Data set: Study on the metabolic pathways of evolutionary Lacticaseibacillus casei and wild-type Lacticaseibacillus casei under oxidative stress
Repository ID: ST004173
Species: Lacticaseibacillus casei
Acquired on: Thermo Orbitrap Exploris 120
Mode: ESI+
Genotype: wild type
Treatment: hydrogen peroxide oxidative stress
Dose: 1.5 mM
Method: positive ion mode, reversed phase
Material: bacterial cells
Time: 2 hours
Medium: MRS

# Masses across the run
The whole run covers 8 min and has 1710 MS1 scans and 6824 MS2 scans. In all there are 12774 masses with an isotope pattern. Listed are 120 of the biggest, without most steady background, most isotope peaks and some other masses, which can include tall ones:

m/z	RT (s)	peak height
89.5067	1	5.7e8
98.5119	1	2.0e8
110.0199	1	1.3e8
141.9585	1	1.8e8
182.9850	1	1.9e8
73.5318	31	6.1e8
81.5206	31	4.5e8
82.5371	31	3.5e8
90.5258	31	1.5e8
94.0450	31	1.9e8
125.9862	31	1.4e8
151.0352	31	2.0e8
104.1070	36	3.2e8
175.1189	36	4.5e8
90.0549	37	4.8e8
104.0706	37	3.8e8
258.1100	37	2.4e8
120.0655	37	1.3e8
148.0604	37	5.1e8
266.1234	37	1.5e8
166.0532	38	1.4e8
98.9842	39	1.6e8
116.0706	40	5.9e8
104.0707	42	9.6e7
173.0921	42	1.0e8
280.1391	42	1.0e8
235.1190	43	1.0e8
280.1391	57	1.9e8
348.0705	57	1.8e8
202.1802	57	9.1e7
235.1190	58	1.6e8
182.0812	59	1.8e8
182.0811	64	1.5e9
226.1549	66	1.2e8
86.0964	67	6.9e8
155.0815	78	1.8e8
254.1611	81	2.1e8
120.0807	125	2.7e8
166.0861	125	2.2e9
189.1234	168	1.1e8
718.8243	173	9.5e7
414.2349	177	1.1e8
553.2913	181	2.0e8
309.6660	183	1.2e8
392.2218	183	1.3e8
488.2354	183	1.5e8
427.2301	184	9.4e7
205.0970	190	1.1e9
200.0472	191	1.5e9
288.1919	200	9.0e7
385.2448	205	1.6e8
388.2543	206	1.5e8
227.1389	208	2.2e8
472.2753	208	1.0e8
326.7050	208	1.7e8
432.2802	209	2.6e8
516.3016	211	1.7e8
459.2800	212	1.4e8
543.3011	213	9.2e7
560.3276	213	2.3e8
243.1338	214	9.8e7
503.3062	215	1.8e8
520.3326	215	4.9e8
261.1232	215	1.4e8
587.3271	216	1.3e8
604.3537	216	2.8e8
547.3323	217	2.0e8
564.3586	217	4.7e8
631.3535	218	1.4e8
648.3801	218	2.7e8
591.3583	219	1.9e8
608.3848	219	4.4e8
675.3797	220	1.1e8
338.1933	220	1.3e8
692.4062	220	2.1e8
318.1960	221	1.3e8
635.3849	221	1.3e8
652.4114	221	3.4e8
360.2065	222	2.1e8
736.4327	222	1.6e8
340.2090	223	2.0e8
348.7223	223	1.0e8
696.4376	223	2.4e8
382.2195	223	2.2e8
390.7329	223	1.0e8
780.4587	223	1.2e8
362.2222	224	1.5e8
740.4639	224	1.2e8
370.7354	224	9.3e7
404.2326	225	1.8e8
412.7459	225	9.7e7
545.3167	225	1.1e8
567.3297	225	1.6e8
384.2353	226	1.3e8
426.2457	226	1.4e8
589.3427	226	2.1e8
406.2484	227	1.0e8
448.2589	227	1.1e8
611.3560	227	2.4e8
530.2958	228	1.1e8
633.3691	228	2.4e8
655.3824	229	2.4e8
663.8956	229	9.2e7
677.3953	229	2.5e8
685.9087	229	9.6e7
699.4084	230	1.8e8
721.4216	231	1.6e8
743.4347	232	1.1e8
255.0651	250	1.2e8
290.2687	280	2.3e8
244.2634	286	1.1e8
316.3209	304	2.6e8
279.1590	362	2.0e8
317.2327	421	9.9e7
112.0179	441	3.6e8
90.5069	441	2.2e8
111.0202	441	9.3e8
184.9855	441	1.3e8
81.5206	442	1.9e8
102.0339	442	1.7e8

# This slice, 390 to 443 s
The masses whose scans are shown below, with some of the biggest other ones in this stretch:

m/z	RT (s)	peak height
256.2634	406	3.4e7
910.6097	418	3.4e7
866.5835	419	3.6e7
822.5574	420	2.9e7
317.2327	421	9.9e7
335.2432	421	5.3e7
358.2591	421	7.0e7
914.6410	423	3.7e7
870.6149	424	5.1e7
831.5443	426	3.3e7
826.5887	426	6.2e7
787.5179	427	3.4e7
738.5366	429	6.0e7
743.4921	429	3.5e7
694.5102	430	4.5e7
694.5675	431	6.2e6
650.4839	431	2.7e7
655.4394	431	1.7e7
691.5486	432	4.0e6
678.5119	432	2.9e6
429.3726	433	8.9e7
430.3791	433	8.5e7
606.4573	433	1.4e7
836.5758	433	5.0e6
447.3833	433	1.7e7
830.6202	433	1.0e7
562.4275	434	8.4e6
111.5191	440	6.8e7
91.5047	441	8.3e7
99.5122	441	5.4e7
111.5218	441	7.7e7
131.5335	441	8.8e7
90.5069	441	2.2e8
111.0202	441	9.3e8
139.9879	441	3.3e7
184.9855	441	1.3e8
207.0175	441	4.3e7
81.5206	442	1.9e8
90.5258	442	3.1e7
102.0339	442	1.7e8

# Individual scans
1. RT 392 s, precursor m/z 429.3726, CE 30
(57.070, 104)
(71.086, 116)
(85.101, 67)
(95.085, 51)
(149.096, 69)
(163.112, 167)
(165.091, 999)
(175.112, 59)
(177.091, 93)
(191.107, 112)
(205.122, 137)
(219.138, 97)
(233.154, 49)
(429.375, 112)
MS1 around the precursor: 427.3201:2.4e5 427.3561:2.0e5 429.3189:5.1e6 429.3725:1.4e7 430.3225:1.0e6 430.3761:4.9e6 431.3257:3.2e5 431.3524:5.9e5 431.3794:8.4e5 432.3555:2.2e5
Composition C29H49O2+; not identified further. Class: Prenol lipids.
Assigned peaks: 57.070 C4H9+; 71.086 C5H11+; 85.101 C6H13+; 95.085 C7H11+; 149.096 C10H13O+; 163.112 C11H15O+; 165.091 C10H13O2+; 175.112 C12H15O+; 177.091 C11H13O2+; 191.107 C12H15O2+; 205.122 C13H17O2+; 219.138 C14H19O2+; 233.154 C15H21O2+ loss of C14H28; 429.375 C29H49O2+ precursor

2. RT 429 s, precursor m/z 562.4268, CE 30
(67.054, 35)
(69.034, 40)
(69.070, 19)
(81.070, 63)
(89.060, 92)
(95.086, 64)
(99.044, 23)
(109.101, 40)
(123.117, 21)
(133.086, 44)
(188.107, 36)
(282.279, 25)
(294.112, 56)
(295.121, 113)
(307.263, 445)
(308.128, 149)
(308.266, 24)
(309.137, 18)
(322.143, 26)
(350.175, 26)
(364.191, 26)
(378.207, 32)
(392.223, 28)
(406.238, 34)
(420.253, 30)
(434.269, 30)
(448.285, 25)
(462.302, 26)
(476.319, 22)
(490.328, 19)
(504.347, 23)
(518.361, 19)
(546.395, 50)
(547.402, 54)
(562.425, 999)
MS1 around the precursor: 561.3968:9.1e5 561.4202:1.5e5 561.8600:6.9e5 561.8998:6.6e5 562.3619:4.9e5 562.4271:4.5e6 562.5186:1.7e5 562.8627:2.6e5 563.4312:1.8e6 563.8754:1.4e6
Small ions: 133.086 C6H13O3+, 109.101 C8H13+, 99.044 C5H7O2+, 95.086 C7H11+, 89.060 C4H9O2+, 81.070 C6H9+, 69.034 C4H5O+, 67.054 C5H7+. Possible markers: 89.060 (polyethylene glycol unit). Ranked ion formulas (unconfirmed): C37H56NO3+, score 0.40.

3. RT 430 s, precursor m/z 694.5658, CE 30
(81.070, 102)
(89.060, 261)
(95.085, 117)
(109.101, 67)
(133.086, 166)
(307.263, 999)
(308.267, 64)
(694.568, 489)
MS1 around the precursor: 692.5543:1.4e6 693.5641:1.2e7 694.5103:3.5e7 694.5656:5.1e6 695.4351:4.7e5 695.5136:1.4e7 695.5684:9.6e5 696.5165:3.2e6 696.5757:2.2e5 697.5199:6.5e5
Ion formula probably C40H78NaO7+. The selected precursor is its M+1 isotope peak. The spectrum may be mixed.

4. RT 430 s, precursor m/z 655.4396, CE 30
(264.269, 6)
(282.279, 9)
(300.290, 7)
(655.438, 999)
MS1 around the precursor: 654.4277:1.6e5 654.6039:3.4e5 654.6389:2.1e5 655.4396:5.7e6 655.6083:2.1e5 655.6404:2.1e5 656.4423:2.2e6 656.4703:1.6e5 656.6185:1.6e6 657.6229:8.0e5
Composition C34H64NaO10+; not identified further. This ion alone may not settle the call.

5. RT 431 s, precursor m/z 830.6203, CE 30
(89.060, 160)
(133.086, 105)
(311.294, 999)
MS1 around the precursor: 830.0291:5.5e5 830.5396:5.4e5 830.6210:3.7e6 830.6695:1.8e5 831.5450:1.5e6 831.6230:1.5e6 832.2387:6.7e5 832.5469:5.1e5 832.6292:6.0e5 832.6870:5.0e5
[M+NH4]+ of C42H84O14; probably CCCCCCCCCCCCCCCCCC(=O)OCCOCCOCCOCCOCCOCCOCCOCCOCCOCCOCCOCCO or a near isomer. Class: Fatty Acyls.
Assigned peaks: 89.060 C4H9O2+; 133.086 C6H13O3+; 311.294 C20H39O2+

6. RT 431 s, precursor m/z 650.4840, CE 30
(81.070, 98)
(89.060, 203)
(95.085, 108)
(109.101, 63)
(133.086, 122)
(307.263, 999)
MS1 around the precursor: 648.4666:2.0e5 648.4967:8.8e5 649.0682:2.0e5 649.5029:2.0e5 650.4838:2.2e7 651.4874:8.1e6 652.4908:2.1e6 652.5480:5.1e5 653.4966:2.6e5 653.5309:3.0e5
Ion C34H68NO10+, likely [M+NH4]+ of C34H64O10; structure open. Class: Fatty Acyls.
Assigned peaks: 81.070 C6H9+; 95.085 C7H11+; 109.101 C8H13+; 307.263 C20H35O2+
Chance of each structure for C34H64O10 [M+NH4]+: CCCCCC=CCC=CCCCCCCCC(=O)OCCOCCOCCOCCOCCOCCOCCOCCO (in silico) 19%; none of these 81%

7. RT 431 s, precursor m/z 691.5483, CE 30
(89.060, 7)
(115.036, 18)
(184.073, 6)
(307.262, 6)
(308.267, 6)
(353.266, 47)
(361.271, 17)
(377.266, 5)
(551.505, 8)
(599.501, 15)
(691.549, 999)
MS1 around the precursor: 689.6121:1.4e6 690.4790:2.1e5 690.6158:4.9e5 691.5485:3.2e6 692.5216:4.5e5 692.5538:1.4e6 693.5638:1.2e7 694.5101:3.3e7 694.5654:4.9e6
Ion C40H76NaO7+, likely [M+Na]+ of C40H76O7; structure open. This ion alone may not settle the call.
Assigned peaks: 115.036 C3H8NaO3+; 307.262 C18H36NaO2+; 353.266 C19H38NaO4+; 361.271 C21H38NaO3+; 377.266 C21H38NaO4+; 599.501 C37H68NaO4+ loss of C3H8O3; 691.549 C40H76NaO7+ precursor

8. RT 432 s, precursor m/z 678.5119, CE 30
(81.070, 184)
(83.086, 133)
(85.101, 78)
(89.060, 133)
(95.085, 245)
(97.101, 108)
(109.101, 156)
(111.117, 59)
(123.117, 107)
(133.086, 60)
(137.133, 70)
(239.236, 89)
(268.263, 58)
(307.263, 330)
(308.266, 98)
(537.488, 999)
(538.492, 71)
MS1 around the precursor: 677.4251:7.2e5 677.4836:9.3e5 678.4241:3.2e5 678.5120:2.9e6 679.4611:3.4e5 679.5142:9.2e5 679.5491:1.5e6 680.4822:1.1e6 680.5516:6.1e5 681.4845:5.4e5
Small ions: 137.133 C10H17+, 133.086 C6H13O3+, 123.117 C9H15+, 111.117 C8H15+, 109.101 C8H13+, 97.101 C7H13+, 95.085 C7H11+, 89.060 C4H9O2+, 85.101 C6H13+, 83.086 C6H11+, 81.070 C6H9+.

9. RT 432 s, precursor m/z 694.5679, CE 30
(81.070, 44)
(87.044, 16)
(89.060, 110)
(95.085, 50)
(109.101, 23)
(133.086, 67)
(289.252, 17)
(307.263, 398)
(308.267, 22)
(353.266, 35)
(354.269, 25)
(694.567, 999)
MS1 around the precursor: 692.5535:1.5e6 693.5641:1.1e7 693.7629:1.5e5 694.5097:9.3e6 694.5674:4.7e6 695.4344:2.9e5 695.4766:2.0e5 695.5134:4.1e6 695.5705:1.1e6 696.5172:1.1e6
Ion formula probably C40H78NaO7+. The selected precursor is its M+1 isotope peak. The spectrum may be mixed.

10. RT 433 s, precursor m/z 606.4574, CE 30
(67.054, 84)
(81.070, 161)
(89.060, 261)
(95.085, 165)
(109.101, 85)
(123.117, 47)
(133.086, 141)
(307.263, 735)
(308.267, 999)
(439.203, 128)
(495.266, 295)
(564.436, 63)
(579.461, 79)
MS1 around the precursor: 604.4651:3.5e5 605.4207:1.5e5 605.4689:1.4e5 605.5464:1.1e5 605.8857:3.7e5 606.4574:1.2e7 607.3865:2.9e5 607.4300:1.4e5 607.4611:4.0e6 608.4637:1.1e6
Ion C32H64NO9+, likely [M+NH4]+ of C32H60O9; structure open. Class: Fatty Acyls. A better scan would help confirm this.
Assigned peaks: 67.054 C5H7+; 81.070 C6H9+; 95.085 C7H11+; 109.101 C8H13+; 123.117 C9H15+; 307.263 C20H35O2+
Chance of each structure for C32H60O9 [M+NH4]+: CCCCCC=CCC=CCCCCCCCC(=O)OCCOCCOCCOCCOCCOCCOCCO (in silico) 15%; none of these 85%

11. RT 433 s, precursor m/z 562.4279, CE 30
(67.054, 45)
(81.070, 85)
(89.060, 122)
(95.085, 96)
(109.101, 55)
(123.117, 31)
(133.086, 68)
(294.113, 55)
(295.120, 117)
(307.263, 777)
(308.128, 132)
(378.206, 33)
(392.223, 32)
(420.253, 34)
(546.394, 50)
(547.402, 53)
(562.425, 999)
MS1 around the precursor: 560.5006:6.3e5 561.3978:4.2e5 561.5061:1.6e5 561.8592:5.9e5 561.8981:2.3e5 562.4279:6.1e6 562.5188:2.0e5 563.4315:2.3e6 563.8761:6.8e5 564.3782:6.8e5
Small ions: 133.086 C6H13O3+, 109.101 C8H13+, 95.085 C7H11+, 89.060 C4H9O2+, 81.070 C6H9+, 67.054 C5H7+. Possible markers: 89.060 (polyethylene glycol unit).

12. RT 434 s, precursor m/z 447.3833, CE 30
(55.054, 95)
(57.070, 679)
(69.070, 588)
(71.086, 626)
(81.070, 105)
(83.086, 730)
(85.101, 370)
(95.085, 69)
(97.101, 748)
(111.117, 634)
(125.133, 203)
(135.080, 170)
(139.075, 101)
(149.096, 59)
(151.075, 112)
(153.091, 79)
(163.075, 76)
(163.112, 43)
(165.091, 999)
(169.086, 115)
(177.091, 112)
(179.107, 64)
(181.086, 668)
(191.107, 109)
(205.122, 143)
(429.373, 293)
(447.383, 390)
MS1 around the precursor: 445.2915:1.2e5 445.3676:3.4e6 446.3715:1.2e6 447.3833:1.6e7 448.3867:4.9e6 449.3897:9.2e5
Ion C29H51O3+, likely [M+H]+ of C29H50O3; structure open. Class: Prenol lipids.
Assigned peaks: 55.054 C4H7+; 57.070 C4H9+; 69.070 C5H9+; 71.086 C5H11+; 81.070 C6H9+; 83.086 C6H11+; 85.101 C6H13+; 95.085 C7H11+; 97.101 C7H13+; 111.117 C8H15+; 125.133 C9H17+; 135.080 C9H11O+; 139.075 C8H11O2+; 149.096 C10H13O+; 151.075 C9H11O2+; 153.091 C9H13O2+; 163.075 C10H11O2+; 163.112 C11H15O+; 165.091 C10H13O2+; 169.086 C9H13O3+; 177.091 C11H13O2+; 179.107 C11H15O2+; 181.086 C10H13O3+; 191.107 C12H15O2+; 205.122 C13H17O2+; 429.373 C29H49O2+ loss of H2O; 447.383 C29H51O3+ precursor

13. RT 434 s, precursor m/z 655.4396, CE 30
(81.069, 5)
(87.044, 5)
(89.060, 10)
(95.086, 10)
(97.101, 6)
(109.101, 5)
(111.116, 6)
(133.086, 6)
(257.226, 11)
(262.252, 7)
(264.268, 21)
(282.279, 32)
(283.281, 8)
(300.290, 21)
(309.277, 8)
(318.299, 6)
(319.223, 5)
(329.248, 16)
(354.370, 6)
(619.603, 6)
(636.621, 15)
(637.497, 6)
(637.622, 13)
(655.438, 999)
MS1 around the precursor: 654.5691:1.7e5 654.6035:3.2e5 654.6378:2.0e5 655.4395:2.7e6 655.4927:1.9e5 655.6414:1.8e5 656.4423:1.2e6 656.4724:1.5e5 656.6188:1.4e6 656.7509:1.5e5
Appears at about the same time as scan 6, and together they fit one molecule, C34H64O10, as [M+NH4]+ there and [M+Na]+ here. So this ion is probably C34H64NaO10+.

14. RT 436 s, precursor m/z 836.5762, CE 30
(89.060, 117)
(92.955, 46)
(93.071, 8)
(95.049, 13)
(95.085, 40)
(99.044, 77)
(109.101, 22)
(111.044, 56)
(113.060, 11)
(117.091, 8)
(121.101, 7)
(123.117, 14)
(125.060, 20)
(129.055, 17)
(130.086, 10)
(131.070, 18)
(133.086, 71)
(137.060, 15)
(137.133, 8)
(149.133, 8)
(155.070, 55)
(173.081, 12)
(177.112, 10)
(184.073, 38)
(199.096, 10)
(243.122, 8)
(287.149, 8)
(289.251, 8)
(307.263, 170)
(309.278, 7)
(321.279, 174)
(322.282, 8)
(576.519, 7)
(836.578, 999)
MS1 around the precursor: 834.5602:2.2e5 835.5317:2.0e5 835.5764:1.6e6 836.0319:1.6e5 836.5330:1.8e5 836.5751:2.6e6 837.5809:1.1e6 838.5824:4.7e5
Small ions: 173.081 C8H13O4+, 155.070 C8H11O3+, 137.060 C8H9O2+, 133.086 C6H13O3+, 131.070 C6H11O3+, 130.086 C6H12NO2+, 129.055 C6H9O3+, 125.060 C7H9O2+, 123.117 C9H15+, 113.060 C6H9O2+, 111.044 C6H7O2+, 109.101 C8H13+, 99.044 C5H7O2+, 95.085 C7H11+, 95.049 C6H7O+, 89.060 C4H9O2+. Possible markers: 133.086 (polyethylene glycol unit), 89.060 (polyethylene glycol unit).

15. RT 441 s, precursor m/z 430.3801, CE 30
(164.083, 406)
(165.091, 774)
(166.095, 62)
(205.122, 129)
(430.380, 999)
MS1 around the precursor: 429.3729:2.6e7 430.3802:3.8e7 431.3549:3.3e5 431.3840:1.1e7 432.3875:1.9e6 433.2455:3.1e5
Small ions: 165.091 C10H13O2+. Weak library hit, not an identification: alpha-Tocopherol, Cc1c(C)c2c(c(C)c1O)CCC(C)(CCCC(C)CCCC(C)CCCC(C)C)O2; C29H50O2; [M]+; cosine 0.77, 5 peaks.

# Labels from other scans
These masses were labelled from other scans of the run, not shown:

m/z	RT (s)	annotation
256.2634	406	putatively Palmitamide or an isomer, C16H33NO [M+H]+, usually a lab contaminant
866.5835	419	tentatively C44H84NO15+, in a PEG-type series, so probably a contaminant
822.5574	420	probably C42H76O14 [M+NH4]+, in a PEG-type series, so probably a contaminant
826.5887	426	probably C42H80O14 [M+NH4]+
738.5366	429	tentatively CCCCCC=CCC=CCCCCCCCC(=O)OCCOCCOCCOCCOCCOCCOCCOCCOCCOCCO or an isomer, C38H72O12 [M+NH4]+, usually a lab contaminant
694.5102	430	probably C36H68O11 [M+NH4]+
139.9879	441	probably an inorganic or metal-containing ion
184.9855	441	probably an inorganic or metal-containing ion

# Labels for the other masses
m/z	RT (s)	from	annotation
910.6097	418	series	likely an ethoxylated polymer, in a series 44.026 Da apart in neutral mass
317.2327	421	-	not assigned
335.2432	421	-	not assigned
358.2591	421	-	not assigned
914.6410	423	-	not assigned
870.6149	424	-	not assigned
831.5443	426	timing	probably [M+Na]+ of the molecule that gives 826.5887 (C42H80O14)
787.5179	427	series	likely an ethoxylated polymer, in a series 44.026 Da apart in neutral mass
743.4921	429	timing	probably [M+Na]+ of the molecule that gives 738.5366 (C38H72O12), usually a lab contaminant
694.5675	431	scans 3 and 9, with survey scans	probably an isotope peak of 693.5641
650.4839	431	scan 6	probably C34H64O10 [M+NH4]+
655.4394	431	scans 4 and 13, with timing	probably [M+Na]+ of the molecule that gives 650.4839 (C34H64O10)
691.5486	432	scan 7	probably C40H76O7 [M+Na]+
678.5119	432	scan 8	not assigned
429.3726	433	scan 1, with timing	probably [M+H-H2O]+ of the molecule that gives 447.3833 (C29H50O3)
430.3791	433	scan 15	not assigned
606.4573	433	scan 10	probably C32H60O9 [M+NH4]+
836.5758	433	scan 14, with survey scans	probably an isotope peak of 835.5754
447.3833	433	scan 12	probably C29H50O3 [M+H]+
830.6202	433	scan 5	likely CCCCCCCCCCCCCCCCCC(=O)OCCOCCOCCOCCOCCOCCOCCOCCOCCOCCOCCOCCO or an isomer, C42H84O14 [M+NH4]+, usually a lab contaminant
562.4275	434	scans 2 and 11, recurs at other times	not assigned (perhaps background, or a peak's tail)
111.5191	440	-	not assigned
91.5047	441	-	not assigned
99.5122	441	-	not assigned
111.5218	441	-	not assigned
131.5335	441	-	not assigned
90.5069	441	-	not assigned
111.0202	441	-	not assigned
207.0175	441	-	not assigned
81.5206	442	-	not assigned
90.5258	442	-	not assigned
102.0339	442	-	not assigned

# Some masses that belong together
- At 426 s, 2 masses probably come from one molecule, C42H80O14: 826.5887 [M+NH4]+ and 831.5443 [M+Na]+.
- At 429 s, 2 masses probably come from one molecule, tentatively CCCCCC=CCC=CCCCCCCCC(=O)OCCOCCOCCOCCOCCOCCOCCOCCOCCOCCO or an isomer (C38H72O12), usually a lab contaminant: 738.5366 [M+NH4]+ and 743.4921 [M+Na]+.
- At 431 s, 2 masses probably come from one molecule, C34H64O10: 650.4839 [M+NH4]+ and 655.4394 [M+Na]+.
- At 433 s, 2 masses probably come from one molecule, C29H50O3: 447.3833 [M+H]+ and 429.3726 [M+H-H2O]+.